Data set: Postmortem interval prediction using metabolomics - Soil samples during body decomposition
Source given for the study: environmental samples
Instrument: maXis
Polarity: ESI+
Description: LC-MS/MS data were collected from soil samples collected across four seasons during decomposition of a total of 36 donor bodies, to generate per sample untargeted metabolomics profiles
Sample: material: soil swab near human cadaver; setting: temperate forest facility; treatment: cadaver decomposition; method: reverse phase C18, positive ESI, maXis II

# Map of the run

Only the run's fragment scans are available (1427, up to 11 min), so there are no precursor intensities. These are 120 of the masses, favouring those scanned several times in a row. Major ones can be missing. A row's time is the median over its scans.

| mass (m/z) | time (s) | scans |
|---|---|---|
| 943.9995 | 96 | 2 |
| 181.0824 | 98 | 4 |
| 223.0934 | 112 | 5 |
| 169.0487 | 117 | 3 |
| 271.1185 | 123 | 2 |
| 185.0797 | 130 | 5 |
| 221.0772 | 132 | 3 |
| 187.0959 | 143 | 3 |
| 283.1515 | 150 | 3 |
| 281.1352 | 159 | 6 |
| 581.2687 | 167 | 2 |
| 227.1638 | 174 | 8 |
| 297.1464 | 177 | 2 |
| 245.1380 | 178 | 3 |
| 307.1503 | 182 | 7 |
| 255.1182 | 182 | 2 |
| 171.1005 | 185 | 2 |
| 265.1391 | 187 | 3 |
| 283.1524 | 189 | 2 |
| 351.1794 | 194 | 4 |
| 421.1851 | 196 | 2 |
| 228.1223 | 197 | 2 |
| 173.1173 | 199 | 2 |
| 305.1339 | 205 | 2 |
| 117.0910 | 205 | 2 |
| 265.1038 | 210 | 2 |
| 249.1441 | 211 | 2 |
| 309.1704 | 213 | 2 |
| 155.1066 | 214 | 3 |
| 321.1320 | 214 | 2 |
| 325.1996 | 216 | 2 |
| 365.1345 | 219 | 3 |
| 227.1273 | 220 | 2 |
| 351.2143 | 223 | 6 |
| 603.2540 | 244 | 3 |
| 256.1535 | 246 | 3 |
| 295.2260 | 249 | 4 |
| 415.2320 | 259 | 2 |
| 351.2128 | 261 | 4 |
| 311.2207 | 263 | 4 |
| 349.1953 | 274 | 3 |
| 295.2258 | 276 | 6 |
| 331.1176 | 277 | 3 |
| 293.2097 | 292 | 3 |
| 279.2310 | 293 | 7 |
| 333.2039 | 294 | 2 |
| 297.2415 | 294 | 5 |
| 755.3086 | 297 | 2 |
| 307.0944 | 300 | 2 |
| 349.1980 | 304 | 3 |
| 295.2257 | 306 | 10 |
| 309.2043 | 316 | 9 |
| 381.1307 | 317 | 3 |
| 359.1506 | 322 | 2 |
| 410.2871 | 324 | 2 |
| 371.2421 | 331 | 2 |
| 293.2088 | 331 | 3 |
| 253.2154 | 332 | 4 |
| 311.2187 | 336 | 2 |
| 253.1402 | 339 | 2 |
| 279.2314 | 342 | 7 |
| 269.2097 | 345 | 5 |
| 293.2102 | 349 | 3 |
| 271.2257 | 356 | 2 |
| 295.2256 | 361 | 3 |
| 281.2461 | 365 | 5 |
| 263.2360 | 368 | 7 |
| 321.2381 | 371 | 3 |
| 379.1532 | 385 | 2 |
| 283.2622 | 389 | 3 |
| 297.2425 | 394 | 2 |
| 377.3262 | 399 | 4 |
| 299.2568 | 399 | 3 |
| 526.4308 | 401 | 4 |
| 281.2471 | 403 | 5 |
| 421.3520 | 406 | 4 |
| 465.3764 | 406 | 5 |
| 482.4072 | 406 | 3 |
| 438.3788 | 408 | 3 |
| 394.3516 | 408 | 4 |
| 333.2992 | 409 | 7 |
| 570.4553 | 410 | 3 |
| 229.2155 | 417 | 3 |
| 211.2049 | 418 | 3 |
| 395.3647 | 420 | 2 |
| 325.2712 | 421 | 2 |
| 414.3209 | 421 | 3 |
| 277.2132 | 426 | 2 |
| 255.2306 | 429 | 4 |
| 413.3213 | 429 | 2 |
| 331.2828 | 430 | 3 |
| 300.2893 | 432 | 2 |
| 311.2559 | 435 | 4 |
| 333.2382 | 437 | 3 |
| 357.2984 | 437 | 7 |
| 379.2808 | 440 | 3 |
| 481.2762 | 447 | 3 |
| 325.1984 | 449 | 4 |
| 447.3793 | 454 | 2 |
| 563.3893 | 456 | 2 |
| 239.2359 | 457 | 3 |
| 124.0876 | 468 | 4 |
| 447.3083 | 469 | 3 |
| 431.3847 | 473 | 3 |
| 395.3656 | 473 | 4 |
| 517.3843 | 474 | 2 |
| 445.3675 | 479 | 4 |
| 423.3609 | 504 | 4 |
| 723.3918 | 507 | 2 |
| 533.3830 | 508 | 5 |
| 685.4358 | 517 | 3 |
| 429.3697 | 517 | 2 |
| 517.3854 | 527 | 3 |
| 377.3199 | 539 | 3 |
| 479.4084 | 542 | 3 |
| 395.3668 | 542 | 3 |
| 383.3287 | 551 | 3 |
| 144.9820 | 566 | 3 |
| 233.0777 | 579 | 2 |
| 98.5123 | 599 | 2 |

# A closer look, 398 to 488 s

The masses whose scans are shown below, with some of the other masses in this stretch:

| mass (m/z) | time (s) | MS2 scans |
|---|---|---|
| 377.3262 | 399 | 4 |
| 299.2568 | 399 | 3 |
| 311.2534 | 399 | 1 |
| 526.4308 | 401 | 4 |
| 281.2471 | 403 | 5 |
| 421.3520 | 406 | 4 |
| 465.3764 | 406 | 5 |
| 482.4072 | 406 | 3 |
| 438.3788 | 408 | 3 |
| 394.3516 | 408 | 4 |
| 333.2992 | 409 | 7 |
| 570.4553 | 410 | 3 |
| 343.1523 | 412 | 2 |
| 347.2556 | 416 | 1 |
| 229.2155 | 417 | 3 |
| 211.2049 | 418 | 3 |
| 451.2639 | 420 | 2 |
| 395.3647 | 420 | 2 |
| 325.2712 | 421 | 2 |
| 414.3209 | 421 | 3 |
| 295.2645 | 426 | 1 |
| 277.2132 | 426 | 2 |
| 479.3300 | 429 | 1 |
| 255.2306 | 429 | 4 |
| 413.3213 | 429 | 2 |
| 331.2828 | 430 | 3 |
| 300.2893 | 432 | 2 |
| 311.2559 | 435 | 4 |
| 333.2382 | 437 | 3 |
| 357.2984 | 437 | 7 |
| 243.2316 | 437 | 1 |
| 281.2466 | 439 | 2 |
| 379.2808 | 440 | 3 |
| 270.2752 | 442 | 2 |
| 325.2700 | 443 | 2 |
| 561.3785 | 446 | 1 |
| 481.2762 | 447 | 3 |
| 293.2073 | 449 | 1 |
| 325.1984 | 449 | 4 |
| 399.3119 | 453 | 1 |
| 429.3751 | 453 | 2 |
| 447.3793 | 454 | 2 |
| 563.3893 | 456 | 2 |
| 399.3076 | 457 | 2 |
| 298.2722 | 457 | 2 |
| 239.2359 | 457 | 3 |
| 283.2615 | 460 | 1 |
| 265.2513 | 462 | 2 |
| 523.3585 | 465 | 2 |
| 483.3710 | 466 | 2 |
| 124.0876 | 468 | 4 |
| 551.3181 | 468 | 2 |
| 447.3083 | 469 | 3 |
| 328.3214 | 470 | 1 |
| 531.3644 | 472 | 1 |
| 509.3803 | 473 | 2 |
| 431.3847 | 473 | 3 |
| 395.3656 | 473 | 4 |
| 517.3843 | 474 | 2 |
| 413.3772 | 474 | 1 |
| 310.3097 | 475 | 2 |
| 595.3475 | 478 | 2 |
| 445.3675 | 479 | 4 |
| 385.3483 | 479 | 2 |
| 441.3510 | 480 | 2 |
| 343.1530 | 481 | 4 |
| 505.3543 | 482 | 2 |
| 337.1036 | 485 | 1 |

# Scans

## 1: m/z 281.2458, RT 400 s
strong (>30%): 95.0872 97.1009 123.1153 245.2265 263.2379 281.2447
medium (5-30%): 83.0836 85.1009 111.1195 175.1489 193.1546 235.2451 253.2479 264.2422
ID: Composition C18H33O2+; not identified further.
Fragment ions: 281.2447 precursor; 263.2379 C18H31O+ loss of H2O; 245.2265 C18H29+ loss of 2 H2O; 123.1153 C9H15+; 97.1009 C7H13+; 95.0872 C7H11+; 85.1009 C6H13+; 83.0836 C6H11+

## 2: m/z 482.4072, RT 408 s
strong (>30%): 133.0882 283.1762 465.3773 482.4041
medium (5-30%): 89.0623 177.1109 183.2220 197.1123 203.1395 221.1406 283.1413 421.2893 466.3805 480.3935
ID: Ion formula probably C25H56NO7+. A better scan would help confirm this.
Fragment ions: 482.4041 precursor; 465.3773 C25H53O7+ loss of NH3; 283.1762 C12H27O7+

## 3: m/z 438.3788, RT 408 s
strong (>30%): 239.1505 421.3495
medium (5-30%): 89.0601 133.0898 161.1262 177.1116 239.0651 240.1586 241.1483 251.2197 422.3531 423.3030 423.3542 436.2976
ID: Ion C23H52NO6+, likely [M+NH4]+ of C23H48O6; structure open. A better scan would help confirm this.
Fragment ions: 421.3495 C23H49O6+ loss of NH3; 239.1505 C10H23O6+
Chance of each structure for C23H48O6 [M+NH4]+: 2-[2-[2-[2-(2-tridecoxyethoxy)ethoxy]ethoxy]ethoxy]ethanol, CCCCCCCCCCCCCOCCOCCOCCOCCOCCO 10%; CC(C)CCCCCCCCCCOCCOCCOCCOCCOCCO 3%; other 87%

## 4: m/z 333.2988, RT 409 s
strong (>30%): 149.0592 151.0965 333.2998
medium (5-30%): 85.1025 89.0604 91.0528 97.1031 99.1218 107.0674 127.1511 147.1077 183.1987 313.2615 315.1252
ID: Ion C19H41O4+, likely [M+H]+ of C19H40O4; structure open.

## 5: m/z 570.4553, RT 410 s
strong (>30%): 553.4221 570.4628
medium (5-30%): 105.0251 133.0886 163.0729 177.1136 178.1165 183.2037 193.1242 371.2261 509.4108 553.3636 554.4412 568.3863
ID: Composition C29H64NO9+; not identified further. A better scan would help confirm this.

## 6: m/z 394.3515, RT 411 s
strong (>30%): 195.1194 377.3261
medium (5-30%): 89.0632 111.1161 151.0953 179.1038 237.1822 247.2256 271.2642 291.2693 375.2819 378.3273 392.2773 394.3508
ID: Ion C21H48NO5+, likely [M+NH4]+ of C21H44O5; structure open. Class: Organooxygen compounds. A better scan would help confirm this.
Fragment ions: 394.3508 precursor; 377.3261 C21H45O5+ loss of NH3; 291.2693 C20H35O+; 247.2256 C14H31O3+; 151.0953 C6H15O4+; 111.1161 C8H15+
Chance of each structure for C21H44O5 [M+NH4]+: 2-[2-[2-(2-tridecoxyethoxy)ethoxy]ethoxy]ethanol, CCCCCCCCCCCCCOCCOCCOCCOCCO 21%; 2-[2-[2-[2-(11-methyldodecoxy)ethoxy]ethoxy]ethoxy]ethanol, CC(C)CCCCCCCCCCOCCOCCOCCOCCO 9%; CCCCCCCCCC(C)CCOCCOCCOCCOCCO (in silico) 3%; other 67%

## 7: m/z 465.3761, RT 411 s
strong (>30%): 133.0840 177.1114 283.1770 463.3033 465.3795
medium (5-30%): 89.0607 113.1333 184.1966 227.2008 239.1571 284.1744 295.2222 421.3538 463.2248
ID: Ion formula probably C25H53O7+.
Fragment ions: 465.3795 precursor; 421.3538 C23H49O6+ loss of C2H4O; 283.1770 C12H27O7+; 227.2008 C14H27O2+; 113.1333 C8H17+
Chance of each structure for C25H52O7 [M+H]+: CCCCCCCCCCCCCOCCOCCOCCOCCOCCOCCO 20%; CCCCCCCCOCCOCCOCCOCCOCCOCCOCCCCC 6%; CCCCCCC(CCCCC)COCCOCCOCCOCCOCCOCCO 5%; CCCCCCCCOCCOCCOCCOCCOCCOCCOCC(C)CC 4%; CCCCCCCCC(CCCC)OCCOCCOCCOCCOCCOCCO 4%; other 61%

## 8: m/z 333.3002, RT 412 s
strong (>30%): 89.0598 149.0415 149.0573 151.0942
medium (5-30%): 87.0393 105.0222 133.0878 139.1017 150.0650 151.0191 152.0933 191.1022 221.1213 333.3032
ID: Ion formula probably C19H41O4+. Some main peaks are unassigned, so the spectrum may be mixed.

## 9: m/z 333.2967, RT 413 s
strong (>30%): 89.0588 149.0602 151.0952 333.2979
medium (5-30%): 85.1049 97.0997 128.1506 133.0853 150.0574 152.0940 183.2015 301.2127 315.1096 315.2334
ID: Ion C19H41O4+, likely [M+H]+ of C19H40O4; structure open. A better scan would help confirm this.
Fragment ions: 333.2979 precursor; 151.0952 C6H15O4+; 97.0997 C7H13+
Chance of each structure for C19H40O4 [M+H]+: 2-[2-(2-tridecoxyethoxy)ethoxy]ethanol, CCCCCCCCCCCCCOCCOCCOCCO 28%; 2-[2-(2-tridecan-6-yloxyethoxy)ethoxy]ethanol, CCCCCCCC(CCCCC)OCCOCCOCCO 4%; other 68%

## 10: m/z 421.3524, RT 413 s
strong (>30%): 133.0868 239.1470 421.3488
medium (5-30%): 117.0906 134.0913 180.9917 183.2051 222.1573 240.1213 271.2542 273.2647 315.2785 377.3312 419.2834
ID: Elutes with scan 3, and the two masses fit one molecule, C23H48O6, as [M+NH4]+ there and [M+H]+ here. The ion is then C23H49O6+.

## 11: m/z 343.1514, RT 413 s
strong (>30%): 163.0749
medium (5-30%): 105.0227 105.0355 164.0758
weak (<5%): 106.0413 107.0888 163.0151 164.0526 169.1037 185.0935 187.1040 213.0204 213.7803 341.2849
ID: [M+H]+ of C20H22O5, probably Di(propylene glycol) dibenzoate, CC(COCC(C)OC(=O)c1ccccc1)OC(=O)c1ccccc1. A better scan would help confirm this.
Fragment ions: 163.0749 C10H11O2+ (*CC(C)OC(=O)c1ccccc1)
Chance of each structure for C20H22O5 [M+H]+: Di(propylene glycol) dibenzoate, CC(COCC(C)OC(=O)c1ccccc1)OC(=O)c1ccccc1 76%; 2-(2-benzoyloxypropoxy)propyl benzoate, CC(COC(=O)c1ccccc1)OCC(C)OC(=O)c1ccccc1 7%; other 17%

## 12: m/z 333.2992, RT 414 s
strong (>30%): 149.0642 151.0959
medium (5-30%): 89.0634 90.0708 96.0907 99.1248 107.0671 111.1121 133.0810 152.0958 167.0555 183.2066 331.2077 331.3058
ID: Composition C19H41O4+; not identified further. A better scan would help confirm this. Some main peaks are unassigned, so the spectrum may be mixed.

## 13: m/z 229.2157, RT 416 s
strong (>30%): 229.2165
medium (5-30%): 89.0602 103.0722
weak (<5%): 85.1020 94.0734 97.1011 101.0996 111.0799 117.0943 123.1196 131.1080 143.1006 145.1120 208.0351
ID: Ion C14H29O2+, likely [M+H]+ of C14H28O2; structure open.

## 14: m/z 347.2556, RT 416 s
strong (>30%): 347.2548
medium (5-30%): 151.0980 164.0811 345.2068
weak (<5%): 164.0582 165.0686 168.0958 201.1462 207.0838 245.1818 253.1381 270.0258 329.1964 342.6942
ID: Composition C20H36NaO3+; not identified further. Another ion of the same compound would help confirm this.

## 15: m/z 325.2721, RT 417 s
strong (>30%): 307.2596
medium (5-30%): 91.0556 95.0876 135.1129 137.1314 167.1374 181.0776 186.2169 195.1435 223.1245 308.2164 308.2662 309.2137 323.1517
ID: [M+H]+ of C20H36O3; a weak lead is CC(CCC1C(C)(O)CCC2C(C)(C)CCCC21C)CC(=O)O or something close to it.
Fragment ions: 307.2596 C20H35O2+ loss of H2O; 137.1314 C10H17+; 91.0556 C7H7+
Chance of each structure for C20H36O3 [M+H]+: CC(CCC1C(C)(O)CCC2C(C)(C)CCCC21C)CC(=O)O 43%; other 57%

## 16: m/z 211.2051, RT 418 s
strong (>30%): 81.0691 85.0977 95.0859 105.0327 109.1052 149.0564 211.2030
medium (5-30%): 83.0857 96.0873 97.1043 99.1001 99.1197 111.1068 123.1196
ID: Composition C14H27O+; not identified further. A better scan would help confirm this. Some main peaks are unassigned, so the spectrum may be mixed.

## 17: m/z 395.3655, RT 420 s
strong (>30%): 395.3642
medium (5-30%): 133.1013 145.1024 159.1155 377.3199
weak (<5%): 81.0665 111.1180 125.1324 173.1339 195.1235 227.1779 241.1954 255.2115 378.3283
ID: Ion formula probably C29H47+.

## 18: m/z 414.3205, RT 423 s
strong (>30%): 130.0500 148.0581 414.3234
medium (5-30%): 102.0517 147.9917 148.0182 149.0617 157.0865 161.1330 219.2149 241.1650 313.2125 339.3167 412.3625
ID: [M+H]+ of C23H43NO5; a weak lead is Glu-C18:0, CCCCCCCCCCCCCCCCCC(=O)NC(CCC(=O)O)C(=O)O or something close to it.

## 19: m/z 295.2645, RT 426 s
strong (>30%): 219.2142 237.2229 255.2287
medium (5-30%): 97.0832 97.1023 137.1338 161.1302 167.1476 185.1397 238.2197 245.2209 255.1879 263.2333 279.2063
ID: Ion formula probably C19H35O2+. A better scan would help confirm this. Some main peaks are unassigned, so the spectrum may be mixed.

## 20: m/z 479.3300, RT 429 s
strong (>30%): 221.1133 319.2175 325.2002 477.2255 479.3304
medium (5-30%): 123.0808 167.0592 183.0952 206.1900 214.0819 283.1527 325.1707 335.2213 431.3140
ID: Ion formula probably C26H48NaO6+. A better scan would help confirm this.

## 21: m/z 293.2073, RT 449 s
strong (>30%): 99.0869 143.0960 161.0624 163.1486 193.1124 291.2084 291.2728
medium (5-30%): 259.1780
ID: Ion formula probably C18H29O3+. A better scan would help confirm this.

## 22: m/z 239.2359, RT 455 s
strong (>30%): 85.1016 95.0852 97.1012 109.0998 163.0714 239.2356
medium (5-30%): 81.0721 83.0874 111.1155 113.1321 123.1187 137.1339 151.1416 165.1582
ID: Composition C16H31O+; not identified further. Class: Fatty Acyls.
Fragment ions: 239.2356 precursor; 137.1339 C10H17+; 123.1187 C9H15+; 113.1321 C8H17+; 111.1155 C8H15+; 109.0998 C8H13+; 97.1012 C7H13+; 95.0852 C7H11+; 85.1016 C6H13+; 83.0874 C6H11+

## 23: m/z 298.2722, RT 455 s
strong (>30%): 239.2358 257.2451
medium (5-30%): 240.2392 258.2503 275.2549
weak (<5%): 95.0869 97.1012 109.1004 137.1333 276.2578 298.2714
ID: Composition C18H36NO2+; not identified further.
Fragment ions: 298.2714 precursor; 257.2451 C16H33O2+ loss of C2H3N; 239.2358 C16H31O+ loss of C2H5NO; 95.0869 C7H11+

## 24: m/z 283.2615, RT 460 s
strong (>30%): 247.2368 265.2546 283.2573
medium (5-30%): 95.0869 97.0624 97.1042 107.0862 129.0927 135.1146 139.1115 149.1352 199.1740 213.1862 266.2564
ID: Composition C18H35O2+; not identified further.
Fragment ions: 265.2546 C18H33O+ loss of H2O; 213.1862 C13H25O2+ loss of C5H10; 139.1115 C9H15O+; 129.0927 C7H13O2+; 107.0862 C8H11+; 95.0869 C7H11+

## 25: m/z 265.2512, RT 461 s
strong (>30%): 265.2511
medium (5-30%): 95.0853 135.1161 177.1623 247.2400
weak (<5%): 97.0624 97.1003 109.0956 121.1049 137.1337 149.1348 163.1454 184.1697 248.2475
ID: Composition C18H33O+; not identified further.
Fragment ions: 265.2511 precursor; 247.2400 C18H31+ loss of H2O; 177.1623 C13H21+ loss of C5H12O; 137.1337 C10H17+; 135.1161 C10H15+; 97.1003 C7H13+; 95.0853 C7H11+

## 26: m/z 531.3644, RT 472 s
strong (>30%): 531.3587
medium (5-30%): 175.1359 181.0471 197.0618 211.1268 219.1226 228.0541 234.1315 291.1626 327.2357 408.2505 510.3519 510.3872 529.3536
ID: Ion formula probably C30H52NaO6+. Another ion of the same compound would help confirm this.

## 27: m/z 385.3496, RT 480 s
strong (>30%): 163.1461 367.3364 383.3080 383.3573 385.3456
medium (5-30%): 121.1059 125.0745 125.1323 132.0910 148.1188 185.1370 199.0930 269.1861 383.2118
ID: Ion formula probably C27H45O+. A better scan would help confirm this. Some main peaks are unassigned, so the spectrum may be mixed.

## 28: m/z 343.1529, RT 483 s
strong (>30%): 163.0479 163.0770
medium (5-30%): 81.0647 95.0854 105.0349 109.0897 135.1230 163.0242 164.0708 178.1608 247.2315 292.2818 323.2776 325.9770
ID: [M+H]+ of C20H22O5; best candidate, uncertain: Di(propylene glycol) dibenzoate, CC(COCC(C)OC(=O)c1ccccc1)OC(=O)c1ccccc1. Class: Benzene and substituted derivatives. A better scan would help confirm this.
Fragment ions: 163.0770 C10H11O2+; 105.0349 C7H5O+; 95.0854 C7H11+
Chance of each structure for C20H22O5 [M+H]+: Di(propylene glycol) dibenzoate, CC(COCC(C)OC(=O)c1ccccc1)OC(=O)c1ccccc1 57%; 2-(2-benzoyloxypropoxy)propyl benzoate, CC(COC(=O)c1ccccc1)OCC(C)OC(=O)c1ccccc1 10%; 3-(3-benzoyloxypropoxy)propyl benzoate, O=C(OCCCOCCCOC(=O)c1ccccc1)c1ccccc1 9%; 2-(1-benzoyloxypropan-2-yloxy)propyl benzoate, CC(COC(=O)c1ccccc1)OC(C)COC(=O)c1ccccc1 8%; other 16%

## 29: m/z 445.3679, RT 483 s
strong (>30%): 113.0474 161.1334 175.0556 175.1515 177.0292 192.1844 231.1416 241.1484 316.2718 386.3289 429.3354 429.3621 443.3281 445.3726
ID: Ion formula probably C29H49O3+. A better scan would help confirm this. Some main peaks are unassigned, so the spectrum may be mixed.

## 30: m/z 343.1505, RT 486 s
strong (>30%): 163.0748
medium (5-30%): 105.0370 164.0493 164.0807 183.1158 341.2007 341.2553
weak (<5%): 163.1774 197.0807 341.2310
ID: [M+H]+ of C20H22O5, probably Di(propylene glycol) dibenzoate, CC(COCC(C)OC(=O)c1ccccc1)OC(=O)c1ccccc1. A better scan would help confirm this.
Fragment ions: 183.1158 C14H15+; 163.0748 C10H11O2+ (*CC(C)OC(=O)c1ccccc1)
Chance of each structure for C20H22O5 [M+H]+: Di(propylene glycol) dibenzoate, CC(COCC(C)OC(=O)c1ccccc1)OC(=O)c1ccccc1 76%; other 24%

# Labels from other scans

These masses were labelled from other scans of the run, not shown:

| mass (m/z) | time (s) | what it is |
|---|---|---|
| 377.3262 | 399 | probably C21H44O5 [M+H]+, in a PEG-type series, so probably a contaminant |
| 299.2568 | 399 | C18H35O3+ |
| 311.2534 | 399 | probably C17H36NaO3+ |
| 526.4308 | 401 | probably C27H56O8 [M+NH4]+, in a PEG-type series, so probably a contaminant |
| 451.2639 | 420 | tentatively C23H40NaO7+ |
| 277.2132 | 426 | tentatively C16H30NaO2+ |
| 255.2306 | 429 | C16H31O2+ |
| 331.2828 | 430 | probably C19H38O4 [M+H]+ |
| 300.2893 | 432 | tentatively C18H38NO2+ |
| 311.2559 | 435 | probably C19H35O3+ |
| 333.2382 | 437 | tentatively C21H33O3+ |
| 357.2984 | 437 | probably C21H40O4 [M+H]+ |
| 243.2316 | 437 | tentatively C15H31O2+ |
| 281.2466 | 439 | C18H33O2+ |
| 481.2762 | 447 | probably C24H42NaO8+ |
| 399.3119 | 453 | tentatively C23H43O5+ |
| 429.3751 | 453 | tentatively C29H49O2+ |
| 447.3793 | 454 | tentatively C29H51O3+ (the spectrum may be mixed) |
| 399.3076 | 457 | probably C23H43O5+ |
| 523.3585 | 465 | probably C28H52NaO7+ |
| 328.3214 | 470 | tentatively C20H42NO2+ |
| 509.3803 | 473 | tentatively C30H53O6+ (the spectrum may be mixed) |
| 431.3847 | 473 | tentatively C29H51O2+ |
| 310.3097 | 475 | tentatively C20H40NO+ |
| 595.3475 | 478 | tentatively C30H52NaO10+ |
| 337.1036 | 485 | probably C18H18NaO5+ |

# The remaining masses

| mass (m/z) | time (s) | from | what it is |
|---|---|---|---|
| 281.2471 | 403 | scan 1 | C18H33O2+ |
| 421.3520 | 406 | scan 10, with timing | probably [M+H]+ of the molecule that gives 438.3788 (C23H48O6), in a PEG-type series, so probably a contaminant |
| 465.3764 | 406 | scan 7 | tentatively C25H53O7+, in a PEG-type series, so probably a contaminant |
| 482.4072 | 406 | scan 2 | tentatively C25H56NO7+, in a PEG-type series, so probably a contaminant |
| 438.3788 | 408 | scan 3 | probably C23H48O6 [M+NH4]+, in a PEG-type series, so probably a contaminant |
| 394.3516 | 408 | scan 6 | probably C21H44O5 [M+NH4]+, in a PEG-type series, so probably a contaminant |
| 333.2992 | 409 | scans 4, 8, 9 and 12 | probably C19H40O4 [M+H]+, in a PEG-type series, so probably a contaminant |
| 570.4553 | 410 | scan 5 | probably C29H64NO9+, in a PEG-type series, so probably a contaminant |
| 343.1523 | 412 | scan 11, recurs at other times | likely Di(propylene glycol) dibenzoate, C20H22O5 [M+H]+, usually a lab contaminant (perhaps background, or a peak's tail) |
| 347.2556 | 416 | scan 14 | probably C20H36NaO3+ |
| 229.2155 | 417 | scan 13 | probably C14H28O2 [M+H]+ |
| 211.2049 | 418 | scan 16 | probably C14H27O+ (the spectrum may be mixed) |
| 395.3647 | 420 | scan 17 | tentatively C29H47+ |
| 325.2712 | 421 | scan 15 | tentatively CC(CCC1C(C)(O)CCC2C(C)(C)CCCC21C)CC(=O)O or an isomer, C20H36O3 [M+H]+ |
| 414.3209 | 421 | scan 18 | tentatively Glu-C18:0 or an isomer, C23H43NO5 [M+H]+ |
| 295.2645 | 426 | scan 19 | tentatively C19H35O2+ (the spectrum may be mixed) |
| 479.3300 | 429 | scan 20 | tentatively C26H48NaO6+ |
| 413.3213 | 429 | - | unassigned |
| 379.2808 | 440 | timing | probably [M+Na]+ of the molecule that gives 357.2984 (C21H40O4) |
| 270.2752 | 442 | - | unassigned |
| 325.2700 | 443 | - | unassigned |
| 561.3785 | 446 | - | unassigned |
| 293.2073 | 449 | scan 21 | tentatively C18H29O3+ |
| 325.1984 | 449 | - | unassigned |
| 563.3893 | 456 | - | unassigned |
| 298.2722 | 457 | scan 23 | C18H36NO2+ |
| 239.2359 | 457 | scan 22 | C16H31O+ |
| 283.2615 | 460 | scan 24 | C18H35O2+ |
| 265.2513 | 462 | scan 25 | C18H33O+ |
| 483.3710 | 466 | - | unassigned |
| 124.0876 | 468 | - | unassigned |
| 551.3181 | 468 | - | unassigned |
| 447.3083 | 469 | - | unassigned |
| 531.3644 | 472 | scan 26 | tentatively C30H52NaO6+ |
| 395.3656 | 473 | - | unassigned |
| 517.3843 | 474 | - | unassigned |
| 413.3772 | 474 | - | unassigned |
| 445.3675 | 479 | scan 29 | tentatively C29H49O3+ (the spectrum may be mixed) |
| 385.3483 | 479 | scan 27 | tentatively C27H45O+ (the spectrum may be mixed) |
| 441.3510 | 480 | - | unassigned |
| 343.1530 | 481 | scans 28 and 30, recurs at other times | likely Di(propylene glycol) dibenzoate, C20H22O5 [M+H]+, usually a lab contaminant (perhaps background, or a peak's tail) |
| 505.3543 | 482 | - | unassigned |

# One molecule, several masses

- At 408 s, 2 masses probably come from one molecule, C23H48O6, in a PEG-type series, so probably a contaminant: 438.3788 [M+NH4]+ and 421.3520 [M+H]+.
- At 437 s, 2 masses probably come from one molecule, C21H40O4: 357.2984 [M+H]+ and 379.2808 [M+Na]+.